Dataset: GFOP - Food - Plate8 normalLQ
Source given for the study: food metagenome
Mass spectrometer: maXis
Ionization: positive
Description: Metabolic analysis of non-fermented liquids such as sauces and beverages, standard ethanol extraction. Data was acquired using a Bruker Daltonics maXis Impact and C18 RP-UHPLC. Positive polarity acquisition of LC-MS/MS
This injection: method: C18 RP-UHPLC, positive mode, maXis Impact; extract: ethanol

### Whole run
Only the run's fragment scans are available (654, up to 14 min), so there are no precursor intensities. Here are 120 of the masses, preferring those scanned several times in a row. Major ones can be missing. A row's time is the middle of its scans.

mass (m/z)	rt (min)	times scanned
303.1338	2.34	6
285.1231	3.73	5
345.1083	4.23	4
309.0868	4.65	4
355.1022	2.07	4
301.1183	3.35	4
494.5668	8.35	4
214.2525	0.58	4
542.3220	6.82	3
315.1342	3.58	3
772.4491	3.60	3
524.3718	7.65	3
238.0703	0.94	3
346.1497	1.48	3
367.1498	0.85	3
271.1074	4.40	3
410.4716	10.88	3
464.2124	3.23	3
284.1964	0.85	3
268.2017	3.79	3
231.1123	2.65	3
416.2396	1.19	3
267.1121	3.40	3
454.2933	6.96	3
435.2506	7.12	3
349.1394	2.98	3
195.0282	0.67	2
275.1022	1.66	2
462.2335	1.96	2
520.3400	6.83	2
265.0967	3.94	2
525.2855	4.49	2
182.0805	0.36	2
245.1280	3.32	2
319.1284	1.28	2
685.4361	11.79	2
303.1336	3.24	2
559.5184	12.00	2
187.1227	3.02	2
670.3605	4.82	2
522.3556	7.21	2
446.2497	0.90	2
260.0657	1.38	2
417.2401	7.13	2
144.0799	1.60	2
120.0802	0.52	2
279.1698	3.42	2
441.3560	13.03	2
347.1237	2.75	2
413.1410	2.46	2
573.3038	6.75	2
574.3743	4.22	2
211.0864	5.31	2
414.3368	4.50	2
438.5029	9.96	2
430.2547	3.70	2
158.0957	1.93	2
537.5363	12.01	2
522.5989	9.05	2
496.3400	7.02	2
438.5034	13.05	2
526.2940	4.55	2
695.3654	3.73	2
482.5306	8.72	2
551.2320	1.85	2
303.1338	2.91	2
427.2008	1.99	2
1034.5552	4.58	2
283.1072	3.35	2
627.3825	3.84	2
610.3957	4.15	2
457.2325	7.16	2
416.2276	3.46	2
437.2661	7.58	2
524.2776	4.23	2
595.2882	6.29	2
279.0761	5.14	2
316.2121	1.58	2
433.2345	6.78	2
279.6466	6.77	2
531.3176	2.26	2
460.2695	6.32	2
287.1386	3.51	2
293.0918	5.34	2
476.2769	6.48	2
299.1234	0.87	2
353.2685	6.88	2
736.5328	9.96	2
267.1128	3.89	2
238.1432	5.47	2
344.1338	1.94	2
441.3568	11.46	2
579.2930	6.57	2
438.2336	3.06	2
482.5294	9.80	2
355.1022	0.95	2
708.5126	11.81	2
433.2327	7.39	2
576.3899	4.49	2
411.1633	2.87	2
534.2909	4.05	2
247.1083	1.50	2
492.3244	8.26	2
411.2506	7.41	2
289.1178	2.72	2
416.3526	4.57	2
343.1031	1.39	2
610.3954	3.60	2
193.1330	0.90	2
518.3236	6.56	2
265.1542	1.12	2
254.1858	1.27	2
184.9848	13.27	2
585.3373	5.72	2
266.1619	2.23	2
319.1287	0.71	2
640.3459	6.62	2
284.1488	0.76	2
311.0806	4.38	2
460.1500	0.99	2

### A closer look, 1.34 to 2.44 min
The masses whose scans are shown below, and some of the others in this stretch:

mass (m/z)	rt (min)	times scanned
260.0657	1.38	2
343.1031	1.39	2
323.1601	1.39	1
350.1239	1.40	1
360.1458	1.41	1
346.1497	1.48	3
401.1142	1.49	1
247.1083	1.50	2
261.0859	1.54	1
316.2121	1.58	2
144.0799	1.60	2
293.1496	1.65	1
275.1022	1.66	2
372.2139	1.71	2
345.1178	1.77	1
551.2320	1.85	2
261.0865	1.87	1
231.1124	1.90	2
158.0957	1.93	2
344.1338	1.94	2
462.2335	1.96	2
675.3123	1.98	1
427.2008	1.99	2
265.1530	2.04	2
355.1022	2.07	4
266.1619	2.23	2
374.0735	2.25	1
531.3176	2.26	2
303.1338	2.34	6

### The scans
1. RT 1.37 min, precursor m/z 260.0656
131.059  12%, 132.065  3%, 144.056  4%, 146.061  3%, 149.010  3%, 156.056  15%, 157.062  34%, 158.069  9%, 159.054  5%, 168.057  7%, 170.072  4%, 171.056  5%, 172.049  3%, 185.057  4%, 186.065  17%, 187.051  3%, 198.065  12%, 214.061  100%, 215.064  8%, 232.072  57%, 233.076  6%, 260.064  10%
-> Ion C12H10N3O4+, likely [M+H]+ of C12H9N3O4; structure open.
Assigned peaks: 260.064 C12H10N3O4+ precursor | 232.072 C11H10N3O3+ (CO lost) | 214.061 C11H8N3O2+ (CH2O2 lost) | 198.065 C11H8N3O+ (CH2O3 lost) | 186.065 C10H8N3O+ (C2H2O3 lost) | 159.054 C9H7N2O+ (C3H3NO3 lost) | 157.062 C9H7N3+• | 156.056 C9H6N3+ (C3H4O4 lost) | 131.059 C8H7N2+ (C4H3NO4 lost)

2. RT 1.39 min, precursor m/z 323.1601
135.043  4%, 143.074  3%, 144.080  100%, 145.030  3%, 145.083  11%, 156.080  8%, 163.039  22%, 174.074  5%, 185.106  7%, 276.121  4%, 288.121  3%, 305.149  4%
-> Ion C16H23N2O5+, likely [M+H]+ of C16H22N2O5; structure open.
Chance of each structure for C16H22N2O5 [M+H]+: OCC1OC(O)C(NCCc2c[nH]c3ccccc23)C(O)C1O (in silico) 0.09 | O=CC(NCCc1c[nH]c2ccccc12)C(O)C(O)C(O)CO (in silico) 0.03 | OCC1OC(NCCc2c[nH]c3ccccc23)C(O)C(O)C1O (in silico) 0.03 | something else 0.85
Assigned peaks: 305.149 C16H21N2O4+ (H2O lost) | 276.121 C15H18NO4+ (CH5NO lost) | 185.106 C12H13N2+ (C4H10O5 lost) | 163.039 C9H7O3+ (C7H16N2O2 lost) | 156.080 C11H10N+ (C5H13NO5 lost) | 144.080 C10H10N+ (C6H13NO5 lost) | 135.043 C8H7O2+ (C8H16N2O3 lost)

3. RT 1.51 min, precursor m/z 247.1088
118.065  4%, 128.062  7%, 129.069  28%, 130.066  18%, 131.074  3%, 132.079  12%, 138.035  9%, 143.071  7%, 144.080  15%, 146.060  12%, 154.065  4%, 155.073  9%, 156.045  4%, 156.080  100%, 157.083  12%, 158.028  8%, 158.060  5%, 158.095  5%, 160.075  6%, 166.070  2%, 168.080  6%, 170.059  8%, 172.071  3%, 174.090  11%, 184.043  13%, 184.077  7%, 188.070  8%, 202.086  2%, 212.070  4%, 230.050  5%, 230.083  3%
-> Ion C13H15N2O3+, likely [M+H]+ of C13H14N2O3; structure open.
Chance of each structure for C13H14N2O3 [M+H]+: O=C(O)C1Cc2c([nH]c3ccccc23)C(CO)N1 0.38 | 3-(2-acetyl-1H-indol-3-yl)-2-aminopropanoic acid, CC(=O)c1[nH]c2ccccc2c1CC(N)C(=O)O 0.04 | 3-(3-acetylindol-3-yl)-2-aminopropanoic acid, CC(=O)C1(CC(N)C(=O)O)C=Nc2ccccc21 0.03 | something else 0.55
Assigned peaks: 188.070 C11H10NO2+ (C2H5NO lost) | 174.090 C11H12NO+ (C2H3NO2 lost) | 170.059 C11H8NO+ (C2H7NO2 lost) | 168.080 C12H10N+ (CH5NO3 lost) | 160.075 C10H10NO+ (C3H5NO2 lost) | 158.095 C11H12N+ (C2H3NO3 lost) | 158.060 C10H8NO+ (C3H7NO2 lost) | 156.080 C11H10N+ (C2H5NO3 lost) | 146.060 C9H8NO+ (C4H7NO2 lost) | 144.080 C10H10N+ (C3H5NO3 lost) | 132.079 C9H10N+ (C4H5NO3 lost) | 130.066 C9H8N+ (C4H7NO3 lost) | 129.069 C10H9+ (C3H6N2O3 lost)

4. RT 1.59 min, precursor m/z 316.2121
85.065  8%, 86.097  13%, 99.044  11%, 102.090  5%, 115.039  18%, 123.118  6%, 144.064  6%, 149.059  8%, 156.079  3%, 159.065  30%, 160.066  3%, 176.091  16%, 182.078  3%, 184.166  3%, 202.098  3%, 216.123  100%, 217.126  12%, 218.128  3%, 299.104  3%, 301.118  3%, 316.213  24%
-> Tentatively COC(=O)CCC(=O)OCCN1C(C)(C)CC(O)CC1(C)C (C16H29NO5, [M+H]+).
Chance of each structure for C16H29NO5 [M+H]+: COC(=O)CCC(=O)OCCN1C(C)(C)CC(O)CC1(C)C 0.63 | C=C(CC(=O)OC)OOCCN1C(C)(C)CC(O)CC1(C)C 0.06 | COC(=O)CCC(=O)OCCN1C(C)(C)CCC(O)C1(C)C 0.03 | something else 0.28
Assigned peaks: 316.213 C16H30NO5+ precursor | 216.123 C10H18NO4+ (C6H12O lost) | 176.091 C7H14NO4+ (C9H16O lost) | 159.065 C7H11O4+ (C9H19NO lost) | 149.059 C9H9O2+ | 144.064 C6H10NO3+ (C10H20O2 lost) | 115.039 C5H7O3+ | 102.090 C5H12NO+ | 99.044 C5H7O2+ | 86.097 C5H12N+ | 85.065 C5H9O+

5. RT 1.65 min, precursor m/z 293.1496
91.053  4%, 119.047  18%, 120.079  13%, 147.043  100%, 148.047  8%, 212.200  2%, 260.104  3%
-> Ion C15H21N2O4+, likely [M+H]+ of C15H20N2O4; structure open.
Chance of each structure for C15H20N2O4 [M+H]+: NC(CCCCNC(=O)C=Cc1ccc(O)cc1)C(=O)O (in silico) 0.14 | something else 0.86
Assigned peaks: 147.043 C9H7O2+ (C6H14N2O2 lost)

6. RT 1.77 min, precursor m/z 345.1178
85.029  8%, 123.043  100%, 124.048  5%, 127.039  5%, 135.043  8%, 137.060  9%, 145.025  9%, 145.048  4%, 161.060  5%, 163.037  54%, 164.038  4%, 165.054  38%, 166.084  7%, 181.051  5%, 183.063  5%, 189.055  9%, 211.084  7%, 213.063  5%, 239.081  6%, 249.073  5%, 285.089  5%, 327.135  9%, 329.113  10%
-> Ion C15H21O9+, likely [M+H]+ of C15H20O9; structure open.
Assigned peaks: 249.073 C13H13O5+ | 189.055 C11H9O3+ | 165.054 C9H9O3+ (C6H12O6 lost) | 163.037 C9H7O3+ (C6H14O6 lost) | 135.043 C8H7O2+ | 127.039 C6H7O3+ | 123.043 C7H7O2+ | 85.029 C4H5O2+

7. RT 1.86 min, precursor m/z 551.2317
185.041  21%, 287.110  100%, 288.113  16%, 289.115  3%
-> Ion formula probably C22H40NaO14+.
Assigned peaks: 185.041 C6H10NaO5+

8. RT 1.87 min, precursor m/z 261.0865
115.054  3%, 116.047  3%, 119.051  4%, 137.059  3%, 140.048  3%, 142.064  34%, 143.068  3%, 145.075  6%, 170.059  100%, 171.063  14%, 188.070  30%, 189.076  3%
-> Tentatively O=C(O)C1Cc2c([nH]c3ccccc23)C(C(=O)O)N1 (C13H12N2O4, [M+H]+).
Chance of each structure for C13H12N2O4 [M+H]+: O=C(O)C1Cc2c([nH]c3ccccc23)C(C(=O)O)N1 0.59 | something else 0.41
Assigned peaks: 188.070 C11H10NO2+ (C2H3NO2 lost) | 170.059 C11H8NO+ (C2H5NO3 lost) | 145.075 C9H9N2+ (C4H4O4 lost) | 142.064 C10H8N+ (C3H5NO4 lost)

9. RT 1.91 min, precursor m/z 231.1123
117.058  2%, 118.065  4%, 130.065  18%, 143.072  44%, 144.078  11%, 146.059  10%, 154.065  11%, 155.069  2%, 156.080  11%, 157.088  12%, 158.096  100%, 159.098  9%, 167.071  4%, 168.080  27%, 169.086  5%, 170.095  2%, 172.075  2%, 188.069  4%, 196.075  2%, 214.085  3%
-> Putatively Tetrahydroharman-3-carboxylic acid (C13H14N2O2, [M+H]+): CC1NC(C(=O)O)Cc2c1[nH]c1ccccc21 A positional isomer or stereoisomer could give the same spectrum.
Assigned peaks: 214.085 C13H12NO2+ (NH3 lost) | 196.075 C13H10NO+ (H2O + NH3 lost) | 188.069 C11H10NO2+ (C2H5N lost) | 170.095 C12H12N+ (CH3NO2 lost) | 168.080 C12H10N+ (CH5NO2 lost) | 158.096 C11H12N+ (C2H3NO2 lost) | 157.088 C11H11N+• | 156.080 C11H10N+ (C2H5NO2 lost) | 154.065 C11H8N+ (C2H7NO2 lost) | 146.059 C9H8NO+ (C4H7NO lost) | 143.072 C10H9N+• | 130.065 C9H8N+ indolylmethyl (quinolinium) | 118.065 C8H8N+ (C5H7NO2 lost)

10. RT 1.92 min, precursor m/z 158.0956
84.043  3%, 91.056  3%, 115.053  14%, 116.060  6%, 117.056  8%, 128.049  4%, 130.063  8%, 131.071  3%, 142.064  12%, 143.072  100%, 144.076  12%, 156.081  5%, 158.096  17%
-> The ion is C11H12N+. Possibly formed in the source.
Assigned peaks: 158.096 C11H12N+ precursor | 143.072 C10H9N+• | 142.064 C10H8N+ (CH4 lost) | 115.053 C9H7+ (C2H5N lost)

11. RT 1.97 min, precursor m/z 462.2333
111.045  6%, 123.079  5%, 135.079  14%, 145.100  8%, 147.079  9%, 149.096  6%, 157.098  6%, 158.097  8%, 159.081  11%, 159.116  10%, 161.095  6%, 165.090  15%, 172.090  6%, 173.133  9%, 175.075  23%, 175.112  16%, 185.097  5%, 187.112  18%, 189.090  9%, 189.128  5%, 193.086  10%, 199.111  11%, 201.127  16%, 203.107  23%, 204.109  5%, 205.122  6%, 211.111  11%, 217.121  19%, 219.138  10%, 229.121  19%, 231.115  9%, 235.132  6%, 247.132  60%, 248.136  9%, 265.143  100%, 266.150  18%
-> Ion C21H36NO10+, likely [M+NH4]+ of C21H32O10; structure open. Likely class: Prenol lipids.
Chance of each structure for C21H32O10 [M+NH4]+: dihydrophaseic acid 4-O-glucoside, CC(C=CC1(O)C2(C)COC1(C)CC(OC1OC(CO)C(O)C(O)C1O)C2)=CC(=O)O 0.27 | CC1C2(OC3OC(CO)C(O)C(O)C3O)CC34CC(=O)OC3(CC(O)C4C)C1(C)CO2 0.05 | something else 0.68
Assigned peaks: 266.150 C15H22O4+• | 265.143 C15H21O4+ (C6H15NO6 lost) | 247.132 C15H19O3+ | 235.132 C14H19O3+ | 231.115 C18H15+ | 229.121 C15H17O2+ | 219.138 C14H19O2+ | 217.121 C14H17O2+ | 211.111 C15H15O+ | 205.122 C13H17O2+ | 201.127 C14H17O+ | 199.111 C14H15O+ | 193.086 C11H13O3+ | 189.090 C12H13O2+ | 175.075 C11H11O2+ | 173.133 C13H17+ | 165.090 C10H13O2+ | 161.095 C11H13O+ | 159.116 C12H15+ | 149.096 C10H13O+ | 147.079 C10H11O+ | 145.100 C11H13+ | 135.079 C9H11O+

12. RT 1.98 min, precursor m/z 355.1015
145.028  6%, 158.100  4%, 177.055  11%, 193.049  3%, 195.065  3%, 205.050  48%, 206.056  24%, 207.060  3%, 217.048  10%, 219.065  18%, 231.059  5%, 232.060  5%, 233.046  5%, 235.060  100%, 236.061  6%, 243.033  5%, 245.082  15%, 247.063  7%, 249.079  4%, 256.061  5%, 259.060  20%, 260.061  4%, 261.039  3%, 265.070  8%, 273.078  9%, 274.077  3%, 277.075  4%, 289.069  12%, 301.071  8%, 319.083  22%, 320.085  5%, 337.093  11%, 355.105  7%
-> Tentatively Biflorin, Cc1cc(=O)c2c(O)c(C3OC(CO)C(O)C(O)C3O)c(O)cc2o1 or a related isomer (C16H18O9, [M+H]+).
Chance of each structure for C16H18O9 [M+H]+: Biflorin, Cc1cc(=O)c2c(O)c(C3OC(CO)C(O)C(O)C3O)c(O)cc2o1 0.37 | Isobiflorin, Cc1cc(=O)c2c(O)cc(O)c(C3OC(CO)C(O)C(O)C3O)c2o1 0.21 | something else 0.42
Assigned peaks: 355.105 C16H19O9+ precursor | 301.071 C16H13O6+ (3 H2O lost) | 289.069 C15H13O6+ | 265.070 C13H13O6+ (C3H6O3 lost) | 259.060 C14H11O5+ | 235.060 C12H11O5+ (C4H8O4 lost) | 219.065 C12H11O4+ (C4H8O5 lost) | 217.048 C12H9O4+ (C4H10O5 lost) | 206.056 C11H10O4+• | 205.050 C11H9O4+ (C5H10O5 lost) | 177.055 C10H9O3+ (C6H10O6 lost) | 145.028 C9H5O2+

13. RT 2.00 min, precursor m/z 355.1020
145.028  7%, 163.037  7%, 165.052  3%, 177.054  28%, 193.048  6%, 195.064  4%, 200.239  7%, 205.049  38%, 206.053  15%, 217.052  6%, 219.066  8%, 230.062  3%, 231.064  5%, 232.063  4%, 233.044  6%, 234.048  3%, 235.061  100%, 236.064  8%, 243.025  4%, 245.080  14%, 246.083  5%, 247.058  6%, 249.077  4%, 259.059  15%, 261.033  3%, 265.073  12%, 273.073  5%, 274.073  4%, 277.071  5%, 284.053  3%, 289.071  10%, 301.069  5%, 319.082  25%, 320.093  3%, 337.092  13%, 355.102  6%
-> The ion is C16H19O9+.
Assigned peaks: 355.102 C16H19O9+ precursor | 337.092 C16H17O8+ (H2O lost) | 319.082 C16H15O7+ (2 H2O lost) | 301.069 C16H13O6+ (3 H2O lost) | 289.071 C15H13O6+ | 277.071 C14H13O6+ (C2H6O3 lost) | 273.073 C15H13O5+ | 259.059 C14H11O5+ | 247.058 C13H11O5+ (C3H8O4 lost) | 245.080 C14H13O4+ (C2H6O5 lost) | 233.044 C12H9O5+ (C4H10O4 lost) | 231.064 C13H11O4+ (C3H8O5 lost) | 205.049 C11H9O4+ (C5H10O5 lost) | 195.064 C10H11O4+ (C6H8O5 lost) | 193.048 C10H9O4+ (C6H10O5 lost) | 177.054 C10H9O3+ (C6H10O6 lost) | 145.028 C9H5O2+

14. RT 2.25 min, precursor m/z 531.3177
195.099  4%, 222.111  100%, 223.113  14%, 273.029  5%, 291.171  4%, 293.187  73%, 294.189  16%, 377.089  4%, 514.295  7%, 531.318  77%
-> [M+H]+ of C28H42N4O6, probably Kukoamine A, O=C(CCc1ccc(O)c(O)c1)NCCCNCCCCNCCCNC(=O)CCc1ccc(O)c(O)c1.
Chance of each structure for C28H42N4O6 [M+H]+: Kukoamine A, O=C(CCc1ccc(O)c(O)c1)NCCCNCCCCNCCCNC(=O)CCc1ccc(O)c(O)c1 0.81 | Kukoamine B, NCCCN(CCCCNCCCNC(=O)CCc1ccc(O)c(O)c1)C(=O)CCc1ccc(O)c(O)c1 0.14 | something else 0.05
Assigned peaks: 531.318 C28H43N4O6+ precursor | 293.187 C19H23N3+• | 222.111 C12H16NO3+

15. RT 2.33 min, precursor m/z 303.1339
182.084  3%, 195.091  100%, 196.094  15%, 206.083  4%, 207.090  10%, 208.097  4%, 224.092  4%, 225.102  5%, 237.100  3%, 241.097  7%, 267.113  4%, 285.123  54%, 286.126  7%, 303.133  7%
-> Tentatively Aspergillspin B, OCC(O)C(O)CC(O)c1nccc2c1[nH]c1ccccc12 (C16H18N2O4, [M+H]+).
Chance of each structure for C16H18N2O4 [M+H]+: Aspergillspin B, OCC(O)C(O)CC(O)c1nccc2c1[nH]c1ccccc12 0.63 | something else 0.37
Assigned peaks: 303.133 C16H19N2O4+ precursor | 285.123 C16H17N2O3+ (H2O lost) | 241.097 C14H13N2O2+ (C2H6O2 lost) | 225.102 C14H13N2O+ (C2H6O3 lost) | 207.090 C14H11N2+ | 195.091 C13H11N2+ (C3H8O4 lost)

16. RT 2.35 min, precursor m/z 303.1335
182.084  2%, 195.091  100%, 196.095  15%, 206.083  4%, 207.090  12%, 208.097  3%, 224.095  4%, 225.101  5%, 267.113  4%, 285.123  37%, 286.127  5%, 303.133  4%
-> Tentatively Aspergillspin B, OCC(O)C(O)CC(O)c1nccc2c1[nH]c1ccccc12 (C16H18N2O4, [M+H]+).
Chance of each structure for C16H18N2O4 [M+H]+: Aspergillspin B, OCC(O)C(O)CC(O)c1nccc2c1[nH]c1ccccc12 0.63 | something else 0.37
Assigned peaks: 303.133 C16H19N2O4+ precursor | 285.123 C16H17N2O3+ (H2O lost) | 267.113 C16H15N2O2+ (2 H2O lost) | 225.101 C14H13N2O+ (C2H6O3 lost) | 207.090 C14H11N2+ | 195.091 C13H11N2+ (C3H8O4 lost)

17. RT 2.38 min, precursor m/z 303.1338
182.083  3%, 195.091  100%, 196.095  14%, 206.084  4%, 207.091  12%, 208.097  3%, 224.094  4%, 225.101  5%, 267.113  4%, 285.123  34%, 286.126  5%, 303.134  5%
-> Tentatively Aspergillspin B, OCC(O)C(O)CC(O)c1nccc2c1[nH]c1ccccc12 (C16H18N2O4, [M+H]+).
Chance of each structure for C16H18N2O4 [M+H]+: Aspergillspin B, OCC(O)C(O)CC(O)c1nccc2c1[nH]c1ccccc12 0.63 | something else 0.37
Assigned peaks: 303.134 C16H19N2O4+ precursor | 285.123 C16H17N2O3+ (H2O lost) | 225.101 C14H13N2O+ (C2H6O3 lost) | 207.091 C14H11N2+ | 195.091 C13H11N2+ (C3H8O4 lost)

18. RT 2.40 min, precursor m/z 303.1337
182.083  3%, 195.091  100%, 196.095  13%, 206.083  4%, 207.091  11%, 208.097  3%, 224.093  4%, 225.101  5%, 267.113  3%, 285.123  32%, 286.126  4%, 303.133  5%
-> Tentatively Aspergillspin B, OCC(O)C(O)CC(O)c1nccc2c1[nH]c1ccccc12 (C16H18N2O4, [M+H]+). Likely class: Harmala alkaloids.
Chance of each structure for C16H18N2O4 [M+H]+: Aspergillspin B, OCC(O)C(O)CC(O)c1nccc2c1[nH]c1ccccc12 0.63 | something else 0.37
Assigned peaks: 303.133 C16H19N2O4+ precursor | 285.123 C16H17N2O3+ (H2O lost) | 225.101 C14H13N2O+ (C2H6O3 lost) | 207.091 C14H11N2+ | 195.091 C13H11N2+ (C3H8O4 lost)

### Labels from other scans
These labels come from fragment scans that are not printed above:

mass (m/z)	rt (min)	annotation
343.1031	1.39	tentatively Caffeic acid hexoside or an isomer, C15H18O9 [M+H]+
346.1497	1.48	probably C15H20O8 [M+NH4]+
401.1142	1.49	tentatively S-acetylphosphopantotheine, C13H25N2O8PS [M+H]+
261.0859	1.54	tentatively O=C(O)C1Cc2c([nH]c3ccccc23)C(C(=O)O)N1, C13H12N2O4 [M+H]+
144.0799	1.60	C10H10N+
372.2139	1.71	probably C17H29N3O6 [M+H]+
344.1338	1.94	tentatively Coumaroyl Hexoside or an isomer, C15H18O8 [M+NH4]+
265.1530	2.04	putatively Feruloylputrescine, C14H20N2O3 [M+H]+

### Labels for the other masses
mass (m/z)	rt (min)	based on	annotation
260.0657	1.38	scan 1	probably C12H9N3O4 [M+H]+
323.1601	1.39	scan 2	probably C16H22N2O5 [M+H]+
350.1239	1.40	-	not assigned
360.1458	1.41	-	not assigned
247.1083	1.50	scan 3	probably C13H14N2O3 [M+H]+
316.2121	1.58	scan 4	tentatively COC(=O)CCC(=O)OCCN1C(C)(C)CC(O)CC1(C)C, C16H29NO5 [M+H]+, usually a lab contaminant
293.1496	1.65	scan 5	probably C15H20N2O4 [M+H]+
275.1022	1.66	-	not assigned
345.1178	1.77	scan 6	probably C15H20O9 [M+H]+
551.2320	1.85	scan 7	tentatively C22H40NaO14+
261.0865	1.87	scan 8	tentatively O=C(O)C1Cc2c([nH]c3ccccc23)C(C(=O)O)N1, C13H12N2O4 [M+H]+
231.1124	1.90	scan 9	putatively Tetrahydroharman-3-carboxylic acid, C13H14N2O2 [M+H]+
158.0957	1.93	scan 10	C11H12N+
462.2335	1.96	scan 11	probably C21H32O10 [M+NH4]+
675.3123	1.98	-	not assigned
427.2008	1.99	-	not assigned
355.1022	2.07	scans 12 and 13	tentatively Biflorin or an isomer, C16H18O9 [M+H]+
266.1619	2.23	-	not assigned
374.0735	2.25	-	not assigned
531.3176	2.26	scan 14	likely Kukoamine A, C28H42N4O6 [M+H]+
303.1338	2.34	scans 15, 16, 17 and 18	tentatively Aspergillspin B, C16H18N2O4 [M+H]+